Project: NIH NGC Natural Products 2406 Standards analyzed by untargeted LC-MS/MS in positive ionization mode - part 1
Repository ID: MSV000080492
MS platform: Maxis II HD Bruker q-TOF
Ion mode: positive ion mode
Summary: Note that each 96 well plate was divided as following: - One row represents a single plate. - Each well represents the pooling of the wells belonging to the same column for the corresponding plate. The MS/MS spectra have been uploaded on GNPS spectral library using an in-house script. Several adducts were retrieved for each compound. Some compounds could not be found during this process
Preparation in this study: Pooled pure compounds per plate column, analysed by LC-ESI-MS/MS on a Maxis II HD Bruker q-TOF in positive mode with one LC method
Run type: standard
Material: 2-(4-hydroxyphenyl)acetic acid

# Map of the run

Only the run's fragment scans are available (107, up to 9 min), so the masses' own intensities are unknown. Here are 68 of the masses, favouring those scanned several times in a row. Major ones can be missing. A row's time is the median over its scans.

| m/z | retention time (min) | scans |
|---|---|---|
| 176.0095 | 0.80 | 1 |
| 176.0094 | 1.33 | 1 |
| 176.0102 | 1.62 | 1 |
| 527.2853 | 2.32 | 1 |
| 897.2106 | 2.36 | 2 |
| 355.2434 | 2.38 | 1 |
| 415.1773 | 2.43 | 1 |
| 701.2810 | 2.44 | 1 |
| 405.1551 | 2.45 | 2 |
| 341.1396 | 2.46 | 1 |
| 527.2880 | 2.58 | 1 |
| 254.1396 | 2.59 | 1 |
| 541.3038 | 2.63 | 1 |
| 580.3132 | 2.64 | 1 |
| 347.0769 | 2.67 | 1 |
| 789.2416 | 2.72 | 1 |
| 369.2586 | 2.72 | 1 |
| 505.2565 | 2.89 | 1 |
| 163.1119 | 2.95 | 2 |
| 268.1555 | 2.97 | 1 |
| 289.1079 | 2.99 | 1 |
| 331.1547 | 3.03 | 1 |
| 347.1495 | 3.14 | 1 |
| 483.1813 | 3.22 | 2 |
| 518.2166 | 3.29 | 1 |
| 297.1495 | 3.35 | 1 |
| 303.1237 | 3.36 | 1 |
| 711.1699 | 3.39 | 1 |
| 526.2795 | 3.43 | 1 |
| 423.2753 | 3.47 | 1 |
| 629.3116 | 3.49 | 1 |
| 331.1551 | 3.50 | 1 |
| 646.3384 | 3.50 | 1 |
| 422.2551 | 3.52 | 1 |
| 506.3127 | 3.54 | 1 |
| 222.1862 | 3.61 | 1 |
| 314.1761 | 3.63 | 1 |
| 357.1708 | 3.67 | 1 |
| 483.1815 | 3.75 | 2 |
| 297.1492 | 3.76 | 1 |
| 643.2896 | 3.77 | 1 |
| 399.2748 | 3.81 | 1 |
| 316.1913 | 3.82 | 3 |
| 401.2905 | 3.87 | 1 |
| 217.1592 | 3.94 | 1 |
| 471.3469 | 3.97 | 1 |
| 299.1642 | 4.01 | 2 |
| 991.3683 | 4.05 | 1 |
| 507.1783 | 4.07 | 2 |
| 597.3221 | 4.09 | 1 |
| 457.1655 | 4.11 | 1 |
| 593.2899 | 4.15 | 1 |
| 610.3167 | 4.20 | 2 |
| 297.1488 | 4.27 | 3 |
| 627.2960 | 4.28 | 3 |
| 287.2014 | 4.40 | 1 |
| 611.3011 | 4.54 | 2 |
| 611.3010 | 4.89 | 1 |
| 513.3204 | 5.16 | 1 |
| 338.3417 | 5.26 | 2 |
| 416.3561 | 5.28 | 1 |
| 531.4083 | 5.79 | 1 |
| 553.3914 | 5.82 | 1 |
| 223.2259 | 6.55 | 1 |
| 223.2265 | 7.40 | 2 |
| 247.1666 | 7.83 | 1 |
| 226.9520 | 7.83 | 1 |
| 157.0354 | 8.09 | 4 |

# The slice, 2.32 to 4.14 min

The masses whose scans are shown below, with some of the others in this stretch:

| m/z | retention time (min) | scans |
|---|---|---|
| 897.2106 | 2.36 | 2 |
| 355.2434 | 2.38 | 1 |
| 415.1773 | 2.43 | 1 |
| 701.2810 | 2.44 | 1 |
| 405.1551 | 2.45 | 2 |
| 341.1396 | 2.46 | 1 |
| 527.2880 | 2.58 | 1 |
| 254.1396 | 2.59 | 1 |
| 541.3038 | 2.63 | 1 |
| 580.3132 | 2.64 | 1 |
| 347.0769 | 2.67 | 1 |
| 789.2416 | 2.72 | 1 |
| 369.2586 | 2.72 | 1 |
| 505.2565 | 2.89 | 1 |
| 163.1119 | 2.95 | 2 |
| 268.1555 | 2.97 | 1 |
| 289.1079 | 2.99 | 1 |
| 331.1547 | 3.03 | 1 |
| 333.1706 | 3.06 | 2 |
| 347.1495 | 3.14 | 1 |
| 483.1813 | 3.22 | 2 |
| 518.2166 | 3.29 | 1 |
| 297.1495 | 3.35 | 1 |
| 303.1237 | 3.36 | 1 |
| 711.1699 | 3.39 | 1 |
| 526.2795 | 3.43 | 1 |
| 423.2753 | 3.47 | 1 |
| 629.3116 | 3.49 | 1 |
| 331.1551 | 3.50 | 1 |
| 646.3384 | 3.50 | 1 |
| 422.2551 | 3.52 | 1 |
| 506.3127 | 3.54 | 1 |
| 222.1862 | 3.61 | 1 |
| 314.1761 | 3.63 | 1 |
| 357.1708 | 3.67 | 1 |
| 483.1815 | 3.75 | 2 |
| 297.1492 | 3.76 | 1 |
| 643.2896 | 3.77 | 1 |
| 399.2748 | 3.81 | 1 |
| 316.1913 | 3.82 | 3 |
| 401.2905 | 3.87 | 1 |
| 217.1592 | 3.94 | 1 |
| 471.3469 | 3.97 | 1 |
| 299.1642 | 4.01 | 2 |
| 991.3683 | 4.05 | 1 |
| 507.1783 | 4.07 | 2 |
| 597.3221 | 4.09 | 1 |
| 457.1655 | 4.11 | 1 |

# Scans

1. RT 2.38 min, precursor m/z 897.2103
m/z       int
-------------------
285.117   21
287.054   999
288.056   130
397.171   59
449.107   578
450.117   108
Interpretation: The ion is C42H41O22+. Likely class: Flavonoids.
Assigned peaks: m/z 287.054 C15H11O6+

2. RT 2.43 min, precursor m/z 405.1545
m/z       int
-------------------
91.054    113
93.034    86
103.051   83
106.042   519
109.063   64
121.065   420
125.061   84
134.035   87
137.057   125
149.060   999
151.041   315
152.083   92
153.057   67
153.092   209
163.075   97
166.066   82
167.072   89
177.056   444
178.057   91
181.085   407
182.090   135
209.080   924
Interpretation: Likely formula C21H24O8 ([M+H]+, ion C21H25O8+).
Assigned peaks: m/z 91.054 C7H7+; m/z 93.034 C6H5O+; m/z 121.065 C8H9O+; m/z 125.061 C7H9O2+; m/z 149.060 C9H9O2+; m/z 153.092 C9H13O2+; m/z 163.075 C10H11O2+; m/z 167.072 C9H11O3+; m/z 177.056 C10H9O3+; m/z 181.085 C10H13O3+; m/z 209.080 C11H13O4+
Structure candidates for C21H24O8 [M+H]+, most likely first: 35% Mallotophenone, COc1c(C)c(O)c(C(C)=O)c(O)c1Cc1c(O)c(C(C)=O)c(O)c(C)c1OC; 65% not listed

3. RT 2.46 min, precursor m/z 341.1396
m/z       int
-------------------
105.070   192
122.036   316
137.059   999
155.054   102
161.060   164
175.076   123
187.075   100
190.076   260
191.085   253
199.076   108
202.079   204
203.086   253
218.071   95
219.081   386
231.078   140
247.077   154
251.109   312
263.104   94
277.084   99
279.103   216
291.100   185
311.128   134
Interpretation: The ion is C20H21O5+.
Assigned peaks: m/z 105.070 C8H9+; m/z 137.059 C8H9O2+; m/z 161.060 C10H9O2+; m/z 175.076 C11H11O2+; m/z 187.075 C12H11O2+; m/z 191.085 C15H11+; m/z 199.076 C13H11O2+; m/z 203.086 C16H11+; m/z 219.081 C16H11O+; m/z 231.078 C17H11O+; m/z 247.077 C17H11O2+; m/z 251.109 C17H15O2+; m/z 263.104 C18H15O2+; m/z 277.084 C18H13O3+; m/z 279.103 C18H15O3+; m/z 291.100 C19H15O3+; m/z 311.128 C19H19O4+
Structure candidates for C20H22O6 [M+H-H2O]+, most likely first: 9% Dehydrodiconiferyl alcohol, COc1cc(C2Oc3c(OC)cc(C=CCO)cc3C2CO)ccc1O; 3% COc1cc(C2Oc3cc(C=CCO)cc(OC)c3C2CO)ccc1O; 88% not listed

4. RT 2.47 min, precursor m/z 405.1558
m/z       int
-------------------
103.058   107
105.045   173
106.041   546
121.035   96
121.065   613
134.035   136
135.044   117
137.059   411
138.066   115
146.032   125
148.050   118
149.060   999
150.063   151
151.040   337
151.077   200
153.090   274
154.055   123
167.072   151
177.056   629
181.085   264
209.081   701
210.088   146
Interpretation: Ion formula probably C21H25O8+.
Assigned peaks: m/z 121.065 C8H9O+; m/z 135.044 C8H7O2+; m/z 137.059 C8H9O2+; m/z 149.060 C9H9O2+; m/z 151.040 C8H7O3+; m/z 151.077 C9H11O2+; m/z 153.090 C9H13O2+; m/z 167.072 C9H11O3+; m/z 177.056 C10H9O3+; m/z 181.085 C10H13O3+; m/z 209.081 C11H13O4+
Structure candidates for C21H24O8 [M+H]+, most likely first: 34% Mallotophenone, COc1c(C)c(O)c(C(C)=O)c(O)c1Cc1c(O)c(C(C)=O)c(O)c(C)c1OC; 10% CCCC(=O)c1c(O)cc(O)c(CC2=C(O)C(C)(C)C(=O)C(C(C)=O)=C2O)c1O; 56% not listed

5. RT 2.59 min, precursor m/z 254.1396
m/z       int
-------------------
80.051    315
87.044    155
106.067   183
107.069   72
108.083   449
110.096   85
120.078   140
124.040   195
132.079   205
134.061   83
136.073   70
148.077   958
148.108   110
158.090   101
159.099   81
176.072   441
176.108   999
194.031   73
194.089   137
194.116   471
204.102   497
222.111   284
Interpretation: Ion formula probably C13H20NO4+.
Assigned peaks: m/z 80.051 C5H6N+; m/z 87.044 C4H7O2+; m/z 106.067 C7H8N+; m/z 110.096 C7H12N+; m/z 124.040 C6H6NO2+; m/z 134.061 C8H8NO+; m/z 148.077 C9H10NO+; m/z 176.072 C10H10NO2+; m/z 176.108 C11H14NO+; m/z 194.116 C11H16NO2+; m/z 204.102 C12H14NO2+; m/z 222.111 C12H16NO3+

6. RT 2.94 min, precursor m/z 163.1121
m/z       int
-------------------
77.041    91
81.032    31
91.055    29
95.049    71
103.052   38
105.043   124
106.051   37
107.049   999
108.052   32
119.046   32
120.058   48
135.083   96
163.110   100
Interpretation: The ion is C11H15O+.
Assigned peaks: m/z 95.049 C6H7O+; m/z 107.049 C7H7O+; m/z 163.110 C11H15O+ (precursor)

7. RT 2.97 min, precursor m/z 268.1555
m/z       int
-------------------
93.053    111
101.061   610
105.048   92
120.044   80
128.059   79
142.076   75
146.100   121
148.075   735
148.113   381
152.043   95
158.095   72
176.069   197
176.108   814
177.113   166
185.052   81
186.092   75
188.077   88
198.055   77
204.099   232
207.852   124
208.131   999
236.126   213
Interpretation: Ion formula probably C14H22NO4+.
Assigned peaks: m/z 93.053 C3H9O3+; m/z 101.061 C5H9O2+; m/z 120.044 C7H6NO+; m/z 148.075 C9H10NO+; m/z 148.113 C10H14N+; m/z 176.108 C11H14NO+; m/z 186.092 C12H12NO+; m/z 208.131 C12H18NO2+; m/z 236.126 C13H18NO3+

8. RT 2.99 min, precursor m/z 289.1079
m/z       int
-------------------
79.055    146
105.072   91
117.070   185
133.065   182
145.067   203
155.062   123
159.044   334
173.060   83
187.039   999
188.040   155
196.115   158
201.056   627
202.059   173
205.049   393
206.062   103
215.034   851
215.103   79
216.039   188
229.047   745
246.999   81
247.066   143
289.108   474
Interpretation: Likely formula C16H16O5 ([M+H]+, ion C16H17O5+).
Assigned peaks: m/z 79.055 C6H7+; m/z 117.070 C9H9+; m/z 133.065 C9H9O+; m/z 159.044 C10H7O2+; m/z 173.060 C11H9O2+; m/z 187.039 C11H7O3+; m/z 201.056 C12H9O3+; m/z 205.049 C11H9O4+; m/z 215.034 C12H7O4+; m/z 229.047 C13H9O4+; m/z 289.108 C16H17O5+ (precursor)

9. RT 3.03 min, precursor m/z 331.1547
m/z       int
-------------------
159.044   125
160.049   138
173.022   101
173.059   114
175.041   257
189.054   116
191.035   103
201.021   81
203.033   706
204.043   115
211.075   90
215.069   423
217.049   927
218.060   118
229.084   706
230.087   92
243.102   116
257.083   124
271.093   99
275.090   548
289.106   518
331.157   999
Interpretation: Likely formula C19H22O5 ([M+H]+, ion C19H23O5+). Likely class: Coumarins and derivatives.
Assigned peaks: m/z 159.044 C10H7O2+; m/z 173.059 C11H9O2+; m/z 175.041 C10H7O3+; m/z 189.054 C11H9O3+; m/z 191.035 C10H7O4+; m/z 203.033 C11H7O4+; m/z 211.075 C14H11O2+; m/z 215.069 C13H11O3+; m/z 217.049 C12H9O4+; m/z 229.084 C14H13O3+; m/z 243.102 C15H15O3+; m/z 257.083 C15H13O4+; m/z 275.090 C15H15O5+; m/z 289.106 C16H17O5+; m/z 331.157 C19H23O5+ (precursor)

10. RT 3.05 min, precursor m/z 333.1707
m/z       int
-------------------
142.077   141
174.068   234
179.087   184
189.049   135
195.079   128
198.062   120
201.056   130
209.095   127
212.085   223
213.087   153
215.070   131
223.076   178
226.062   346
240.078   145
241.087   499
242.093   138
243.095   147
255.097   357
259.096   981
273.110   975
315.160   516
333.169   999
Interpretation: Likely formula C19H24O5 ([M+H]+, ion C19H25O5+).
Assigned peaks: m/z 179.087 C14H11+; m/z 201.056 C12H9O3+; m/z 215.070 C13H11O3+; m/z 259.096 C15H15O4+; m/z 273.110 C16H17O4+; m/z 315.160 C19H23O4+; m/z 333.169 C19H25O5+ (precursor)

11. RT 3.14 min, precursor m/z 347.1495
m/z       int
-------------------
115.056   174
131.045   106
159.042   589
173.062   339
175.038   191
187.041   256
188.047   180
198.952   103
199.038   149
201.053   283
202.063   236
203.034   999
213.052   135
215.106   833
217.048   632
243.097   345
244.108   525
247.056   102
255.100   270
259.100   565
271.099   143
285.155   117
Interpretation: Ion formula probably C19H23O6+.
Assigned peaks: m/z 115.056 C9H7+; m/z 173.062 C11H9O2+; m/z 175.038 C10H7O3+; m/z 199.038 C12H7O3+; m/z 201.053 C12H9O3+; m/z 203.034 C11H7O4+; m/z 215.106 C14H15O2+; m/z 217.048 C12H9O4+; m/z 255.100 C16H15O3+; m/z 271.099 C16H15O4+

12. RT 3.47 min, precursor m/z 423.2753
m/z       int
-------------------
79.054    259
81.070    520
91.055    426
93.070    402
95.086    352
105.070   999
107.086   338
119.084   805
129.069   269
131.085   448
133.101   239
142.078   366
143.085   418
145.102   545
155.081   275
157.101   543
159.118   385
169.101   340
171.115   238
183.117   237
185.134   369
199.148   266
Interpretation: Ion formula probably C24H39O6+.
Assigned peaks: m/z 79.054 C6H7+; m/z 81.070 C6H9+; m/z 91.055 C7H7+; m/z 93.070 C7H9+; m/z 95.086 C7H11+; m/z 105.070 C8H9+; m/z 107.086 C8H11+; m/z 119.084 C9H11+; m/z 129.069 C10H9+; m/z 131.085 C10H11+; m/z 133.101 C10H13+; m/z 143.085 C11H11+; m/z 145.102 C11H13+; m/z 157.101 C12H13+; m/z 159.118 C12H15+; m/z 169.101 C13H13+; m/z 171.115 C13H15+; m/z 183.117 C14H15+; m/z 185.134 C14H17+; m/z 199.148 C15H19+

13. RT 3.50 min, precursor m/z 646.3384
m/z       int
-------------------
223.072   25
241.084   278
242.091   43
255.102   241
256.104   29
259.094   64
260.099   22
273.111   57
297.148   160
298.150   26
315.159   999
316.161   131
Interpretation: Ion formula probably C38H48NO8+. This ion alone may not settle the call.
Assigned peaks: m/z 241.084 C15H13O3+; m/z 255.102 C16H15O3+; m/z 259.094 C15H15O4+; m/z 273.111 C16H17O4+; m/z 297.148 C19H21O3+; m/z 315.159 C19H23O4+

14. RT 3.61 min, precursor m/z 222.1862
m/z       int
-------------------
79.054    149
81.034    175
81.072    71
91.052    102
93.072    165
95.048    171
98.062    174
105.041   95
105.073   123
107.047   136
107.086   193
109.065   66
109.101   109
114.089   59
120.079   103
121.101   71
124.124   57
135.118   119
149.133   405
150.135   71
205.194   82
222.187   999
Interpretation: Ion formula probably C14H24NO+.
Assigned peaks: m/z 79.054 C6H7+; m/z 81.034 C5H5O+; m/z 95.048 C6H7O+; m/z 107.086 C8H11+; m/z 109.065 C7H9O+; m/z 109.101 C8H13+; m/z 121.101 C9H13+; m/z 135.118 C10H15+; m/z 149.133 C11H17+; m/z 222.187 C14H24NO+ (precursor)

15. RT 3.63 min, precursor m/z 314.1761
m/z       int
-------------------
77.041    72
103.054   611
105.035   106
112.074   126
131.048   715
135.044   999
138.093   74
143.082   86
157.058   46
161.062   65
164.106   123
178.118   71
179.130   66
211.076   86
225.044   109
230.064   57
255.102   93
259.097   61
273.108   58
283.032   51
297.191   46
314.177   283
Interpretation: Ion formula probably C19H24NO3+.
Assigned peaks: m/z 103.054 C8H7+; m/z 105.035 C7H5O+; m/z 112.074 C6H10NO+; m/z 131.048 C9H7O+; m/z 135.044 C8H7O2+; m/z 138.093 C8H12NO+; m/z 164.106 C10H14NO+; m/z 211.076 C14H11O2+; m/z 255.102 C16H15O3+; m/z 314.177 C19H24NO3+ (precursor)

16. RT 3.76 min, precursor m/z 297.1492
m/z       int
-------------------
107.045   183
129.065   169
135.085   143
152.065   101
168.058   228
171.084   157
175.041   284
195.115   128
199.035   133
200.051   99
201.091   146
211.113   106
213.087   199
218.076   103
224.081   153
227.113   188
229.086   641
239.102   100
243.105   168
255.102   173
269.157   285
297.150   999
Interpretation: Ion formula probably C19H21O3+.

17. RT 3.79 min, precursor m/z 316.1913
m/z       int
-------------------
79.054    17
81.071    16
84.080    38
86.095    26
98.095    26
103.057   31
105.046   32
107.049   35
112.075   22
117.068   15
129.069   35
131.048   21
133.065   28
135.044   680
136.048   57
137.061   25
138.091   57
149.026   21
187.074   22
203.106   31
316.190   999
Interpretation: The ion is C19H26NO3+. Likely class: Benzodioxoles.
Assigned peaks: m/z 84.080 C5H10N+; m/z 107.049 C7H7O+; m/z 129.069 C10H9+; m/z 133.065 C9H9O+; m/z 135.044 C8H7O2+; m/z 138.091 C8H12NO+; m/z 203.106 C13H15O2+; m/z 316.190 C19H26NO3+ (precursor)

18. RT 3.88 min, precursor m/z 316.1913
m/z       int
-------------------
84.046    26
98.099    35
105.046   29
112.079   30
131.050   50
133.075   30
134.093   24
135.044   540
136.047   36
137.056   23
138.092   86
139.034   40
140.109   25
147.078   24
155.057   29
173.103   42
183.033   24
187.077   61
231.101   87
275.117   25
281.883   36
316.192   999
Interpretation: Likely formula C19H25NO3 ([M+H]+, ion C19H26NO3+).
Assigned peaks: m/z 84.046 C4H6NO+; m/z 131.050 C9H7O+; m/z 135.044 C8H7O2+; m/z 138.092 C8H12NO+; m/z 140.109 C8H14NO+; m/z 187.077 C12H11O2+; m/z 231.101 C14H15O3+; m/z 316.192 C19H26NO3+ (precursor)

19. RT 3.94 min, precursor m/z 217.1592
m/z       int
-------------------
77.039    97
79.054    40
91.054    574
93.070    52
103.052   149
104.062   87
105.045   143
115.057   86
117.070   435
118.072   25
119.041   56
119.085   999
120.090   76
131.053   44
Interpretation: Likely ar-Turmerone, CC(C)=CC(=O)CC(C)c1ccc(C)cc1 (C15H20O, [M+H]+). Likely class: Prenol lipids.
Assigned peaks: m/z 77.039 C6H5+ phenyl; m/z 91.054 C7H7+ benzyl/tropylium; m/z 93.070 C7H9+; m/z 117.070 C9H9+; m/z 119.085 C9H11+
Structure candidates for C15H20O [M+H]+, most likely first: 78% ar-Turmerone, CC(C)=CC(=O)CC(C)c1ccc(C)cc1; 22% not listed

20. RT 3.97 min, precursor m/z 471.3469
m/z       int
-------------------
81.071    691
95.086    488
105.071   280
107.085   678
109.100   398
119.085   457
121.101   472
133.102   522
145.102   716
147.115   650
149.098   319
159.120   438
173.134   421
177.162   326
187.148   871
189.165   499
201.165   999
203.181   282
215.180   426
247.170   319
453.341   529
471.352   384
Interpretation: The ion is C30H47O4+. Likely class: Prenol lipids.
Assigned peaks: m/z 81.071 C6H9+; m/z 95.086 C7H11+; m/z 105.071 C8H9+; m/z 107.085 C8H11+; m/z 109.100 C8H13+; m/z 119.085 C9H11+; m/z 121.101 C9H13+; m/z 133.102 C10H13+; m/z 145.102 C11H13+; m/z 147.115 C11H15+; m/z 173.134 C13H17+; m/z 177.162 C13H21+; m/z 187.148 C14H19+; m/z 189.165 C14H21+; m/z 201.165 C15H21+; m/z 203.181 C15H23+; m/z 215.180 C16H23+; m/z 247.170 C16H23O2+; m/z 453.341 C30H45O3+; m/z 471.352 C30H47O4+ (precursor)
Structure candidates, most likely first: 9% C=C(C)C1CCC2(C(=O)O)CCC3(C)C(CCC4C5(C)CCC(=O)C(C)(C)C5C(O)CC43C)C12 as [M+H]+; 7% Asiatic Acid, CC1CCC2(C(=O)O)CCC3(C)C(=CCC4C5(C)CC(O)C(O)C(C)(CO)C5CCC43C)C2C1C as [M+H-H2O]+; 5% bayogenin, CC1(C)CCC2(C(=O)O)CCC3(C)C(=CCC4C5(C)CC(O)C(O)C(C)(CO)C5CCC43C)C2C1 as [M+H-H2O]+; 4% Lup-20(29)-en-28-oic acid, 2,3-dihydroxy-, C=C(C)C1CCC2(C(=O)O)CCC3(C)C(=CCC4C5(C)CC(O)C(O)C(C)(C)C5CCC43C)C12 as [M+H]+; 75% not listed

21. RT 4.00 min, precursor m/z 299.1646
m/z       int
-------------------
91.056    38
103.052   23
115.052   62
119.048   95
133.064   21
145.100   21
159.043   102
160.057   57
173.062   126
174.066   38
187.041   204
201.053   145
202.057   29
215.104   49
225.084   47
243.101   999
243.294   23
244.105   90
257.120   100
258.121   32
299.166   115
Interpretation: [M+H]+ of C19H22O3; probably C=CC(C)(C)c1cc2cc(CC=C(C)C)c(O)cc2oc1=O or a near isomer. Likely class: Coumarins and derivatives.
Assigned peaks: m/z 115.052 C9H7+; m/z 119.048 C8H7O+; m/z 159.043 C10H7O2+; m/z 187.041 C11H7O3+; m/z 201.053 C12H9O3+; m/z 215.104 C14H15O2+; m/z 243.101 C15H15O3+; m/z 257.120 C16H17O3+; m/z 299.166 C19H23O3+ (precursor)
Structure candidates for C19H22O3 [M+H]+, most likely first: 43% C=CC(C)(C)c1cc2cc(CC=C(C)C)c(O)cc2oc1=O; 5% Balsamiferone, CC(C)=CCc1cc2cc(CC=C(C)C)c(=O)oc2cc1O; 52% not listed

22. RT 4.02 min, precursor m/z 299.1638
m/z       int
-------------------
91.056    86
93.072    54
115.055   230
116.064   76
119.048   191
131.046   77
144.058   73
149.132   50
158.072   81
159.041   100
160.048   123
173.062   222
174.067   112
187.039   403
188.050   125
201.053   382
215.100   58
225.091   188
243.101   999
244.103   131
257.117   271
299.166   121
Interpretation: [M+H]+ of C19H22O3; probably C=CC(C)(C)c1cc2cc(CC=C(C)C)c(O)cc2oc1=O or a near isomer. Likely class: Coumarins and derivatives.
Assigned peaks: m/z 91.056 C7H7+; m/z 115.055 C9H7+; m/z 119.048 C8H7O+; m/z 149.132 C11H17+; m/z 187.039 C11H7O3+; m/z 201.053 C12H9O3+; m/z 225.091 C15H13O2+; m/z 243.101 C15H15O3+; m/z 257.117 C16H17O3+; m/z 299.166 C19H23O3+ (precursor)
Structure candidates for C19H22O3 [M+H]+, most likely first: 39% C=CC(C)(C)c1cc2cc(CC=C(C)C)c(O)cc2oc1=O; 10% Balsamiferone, CC(C)=CCc1cc2cc(CC=C(C)C)c(=O)oc2cc1O; 51% not listed

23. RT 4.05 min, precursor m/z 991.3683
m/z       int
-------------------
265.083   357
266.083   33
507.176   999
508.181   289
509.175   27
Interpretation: Ion formula probably C60H56NaO12+. Likely class: Coumarins and derivatives.

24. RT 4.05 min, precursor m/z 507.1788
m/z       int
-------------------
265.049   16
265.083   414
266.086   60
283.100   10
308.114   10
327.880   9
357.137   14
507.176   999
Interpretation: Ion formula probably C30H28NaO6+.

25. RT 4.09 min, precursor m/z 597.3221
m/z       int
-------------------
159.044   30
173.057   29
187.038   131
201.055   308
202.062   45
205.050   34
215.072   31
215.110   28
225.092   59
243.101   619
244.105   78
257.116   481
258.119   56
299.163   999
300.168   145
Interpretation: Appears at about the same time as scan 21, and the two masses fit one molecule, C19H22O3, as [M+H]+ there and [2M+H]+ here. So this ion is probably C38H45O6+.
Assigned peaks: m/z 187.038 C11H7O3+; m/z 201.055 C12H9O3+; m/z 225.092 C15H13O2+; m/z 243.101 C15H15O3+; m/z 257.116 C16H17O3+; m/z 299.163 C19H23O3+

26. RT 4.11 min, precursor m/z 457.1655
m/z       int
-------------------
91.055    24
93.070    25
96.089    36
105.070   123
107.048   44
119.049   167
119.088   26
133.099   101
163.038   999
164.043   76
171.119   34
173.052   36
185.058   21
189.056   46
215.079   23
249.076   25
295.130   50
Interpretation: Tentatively Cc1ccc(C(=O)COc2cc(OCC(=O)c3ccc(C)cc3)c3c(C)cc(=O)oc3c2)cc1 (C28H24O6, [M+H]+).
Assigned peaks: m/z 105.070 C8H9+; m/z 107.048 C7H7O+; m/z 119.049 C8H7O+; m/z 163.038 C9H7O3+; m/z 189.056 C11H9O3+; m/z 295.130 C19H19O3+
Structure candidates for C28H24O6 [M+H]+, most likely first: 63% Cc1ccc(C(=O)COc2cc(OCC(=O)c3ccc(C)cc3)c3c(C)cc(=O)oc3c2)cc1; 37% not listed

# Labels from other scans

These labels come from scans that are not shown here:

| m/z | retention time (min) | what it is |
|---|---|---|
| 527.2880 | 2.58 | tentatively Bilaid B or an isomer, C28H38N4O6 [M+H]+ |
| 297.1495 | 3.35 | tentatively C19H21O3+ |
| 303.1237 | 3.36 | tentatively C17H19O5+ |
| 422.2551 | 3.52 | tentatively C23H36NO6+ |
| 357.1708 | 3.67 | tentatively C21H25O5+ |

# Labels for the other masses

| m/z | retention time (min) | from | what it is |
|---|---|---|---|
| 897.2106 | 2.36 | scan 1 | C42H41O22+ |
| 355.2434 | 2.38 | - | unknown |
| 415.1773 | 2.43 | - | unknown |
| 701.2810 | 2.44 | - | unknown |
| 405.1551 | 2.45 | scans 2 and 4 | probably C21H24O8 [M+H]+ |
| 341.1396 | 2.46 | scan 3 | C20H21O5+ |
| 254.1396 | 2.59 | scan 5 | tentatively C13H20NO4+ |
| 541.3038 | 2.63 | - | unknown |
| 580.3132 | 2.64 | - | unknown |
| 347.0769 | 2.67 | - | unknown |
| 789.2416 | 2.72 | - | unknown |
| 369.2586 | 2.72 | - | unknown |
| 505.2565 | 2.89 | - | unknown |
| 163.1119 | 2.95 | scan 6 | C11H15O+ |
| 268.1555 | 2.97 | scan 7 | tentatively C14H22NO4+ |
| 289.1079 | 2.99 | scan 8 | probably C16H16O5 [M+H]+ |
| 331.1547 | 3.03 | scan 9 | probably C19H22O5 [M+H]+ |
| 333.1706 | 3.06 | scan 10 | probably C19H24O5 [M+H]+ |
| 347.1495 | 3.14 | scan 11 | tentatively C19H23O6+ |
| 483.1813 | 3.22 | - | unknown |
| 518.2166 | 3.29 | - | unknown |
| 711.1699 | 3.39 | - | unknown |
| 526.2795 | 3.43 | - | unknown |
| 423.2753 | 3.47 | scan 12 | tentatively C24H39O6+ |
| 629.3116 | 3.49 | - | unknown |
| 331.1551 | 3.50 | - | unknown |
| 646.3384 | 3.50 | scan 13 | tentatively C38H48NO8+ |
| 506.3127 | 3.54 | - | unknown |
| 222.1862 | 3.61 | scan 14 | tentatively C14H24NO+ |
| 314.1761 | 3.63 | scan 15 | tentatively C19H24NO3+ |
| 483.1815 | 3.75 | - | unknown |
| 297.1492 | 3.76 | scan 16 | tentatively C19H21O3+ |
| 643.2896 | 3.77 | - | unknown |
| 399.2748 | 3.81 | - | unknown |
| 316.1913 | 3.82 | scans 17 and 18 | probably C19H25NO3 [M+H]+ |
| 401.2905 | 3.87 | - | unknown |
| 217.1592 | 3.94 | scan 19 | likely ar-Turmerone, C15H20O [M+H]+ |
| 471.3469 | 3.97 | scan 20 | C30H47O4+ |
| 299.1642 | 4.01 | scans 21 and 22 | likely C=CC(C)(C)c1cc2cc(CC=C(C)C)c(O)cc2oc1=O or an isomer, C19H22O3 [M+H]+ |
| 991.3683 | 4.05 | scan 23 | tentatively C60H56NaO12+ |
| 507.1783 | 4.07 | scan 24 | tentatively C30H28NaO6+ |
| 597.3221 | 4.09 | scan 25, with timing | probably [2M+H]+ of the molecule that gives 299.1642 (likely C=CC(C)(C)c1cc2cc(CC=C(C)C)c(O)cc2oc1=O or an isomer) |
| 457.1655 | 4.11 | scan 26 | tentatively Cc1ccc(C(=O)COc2cc(OCC(=O)c3ccc(C)cc3)c3c(C)cc(=O)oc3c2)cc1, C28H24O6 [M+H]+ |

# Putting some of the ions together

- At 4.01 min, 2 masses probably come from one molecule, likely C=CC(C)(C)c1cc2cc(CC=C(C)C)c(O)cc2oc1=O or an isomer (C19H22O3): 299.1642 [M+H]+ and 597.3221 [2M+H]+.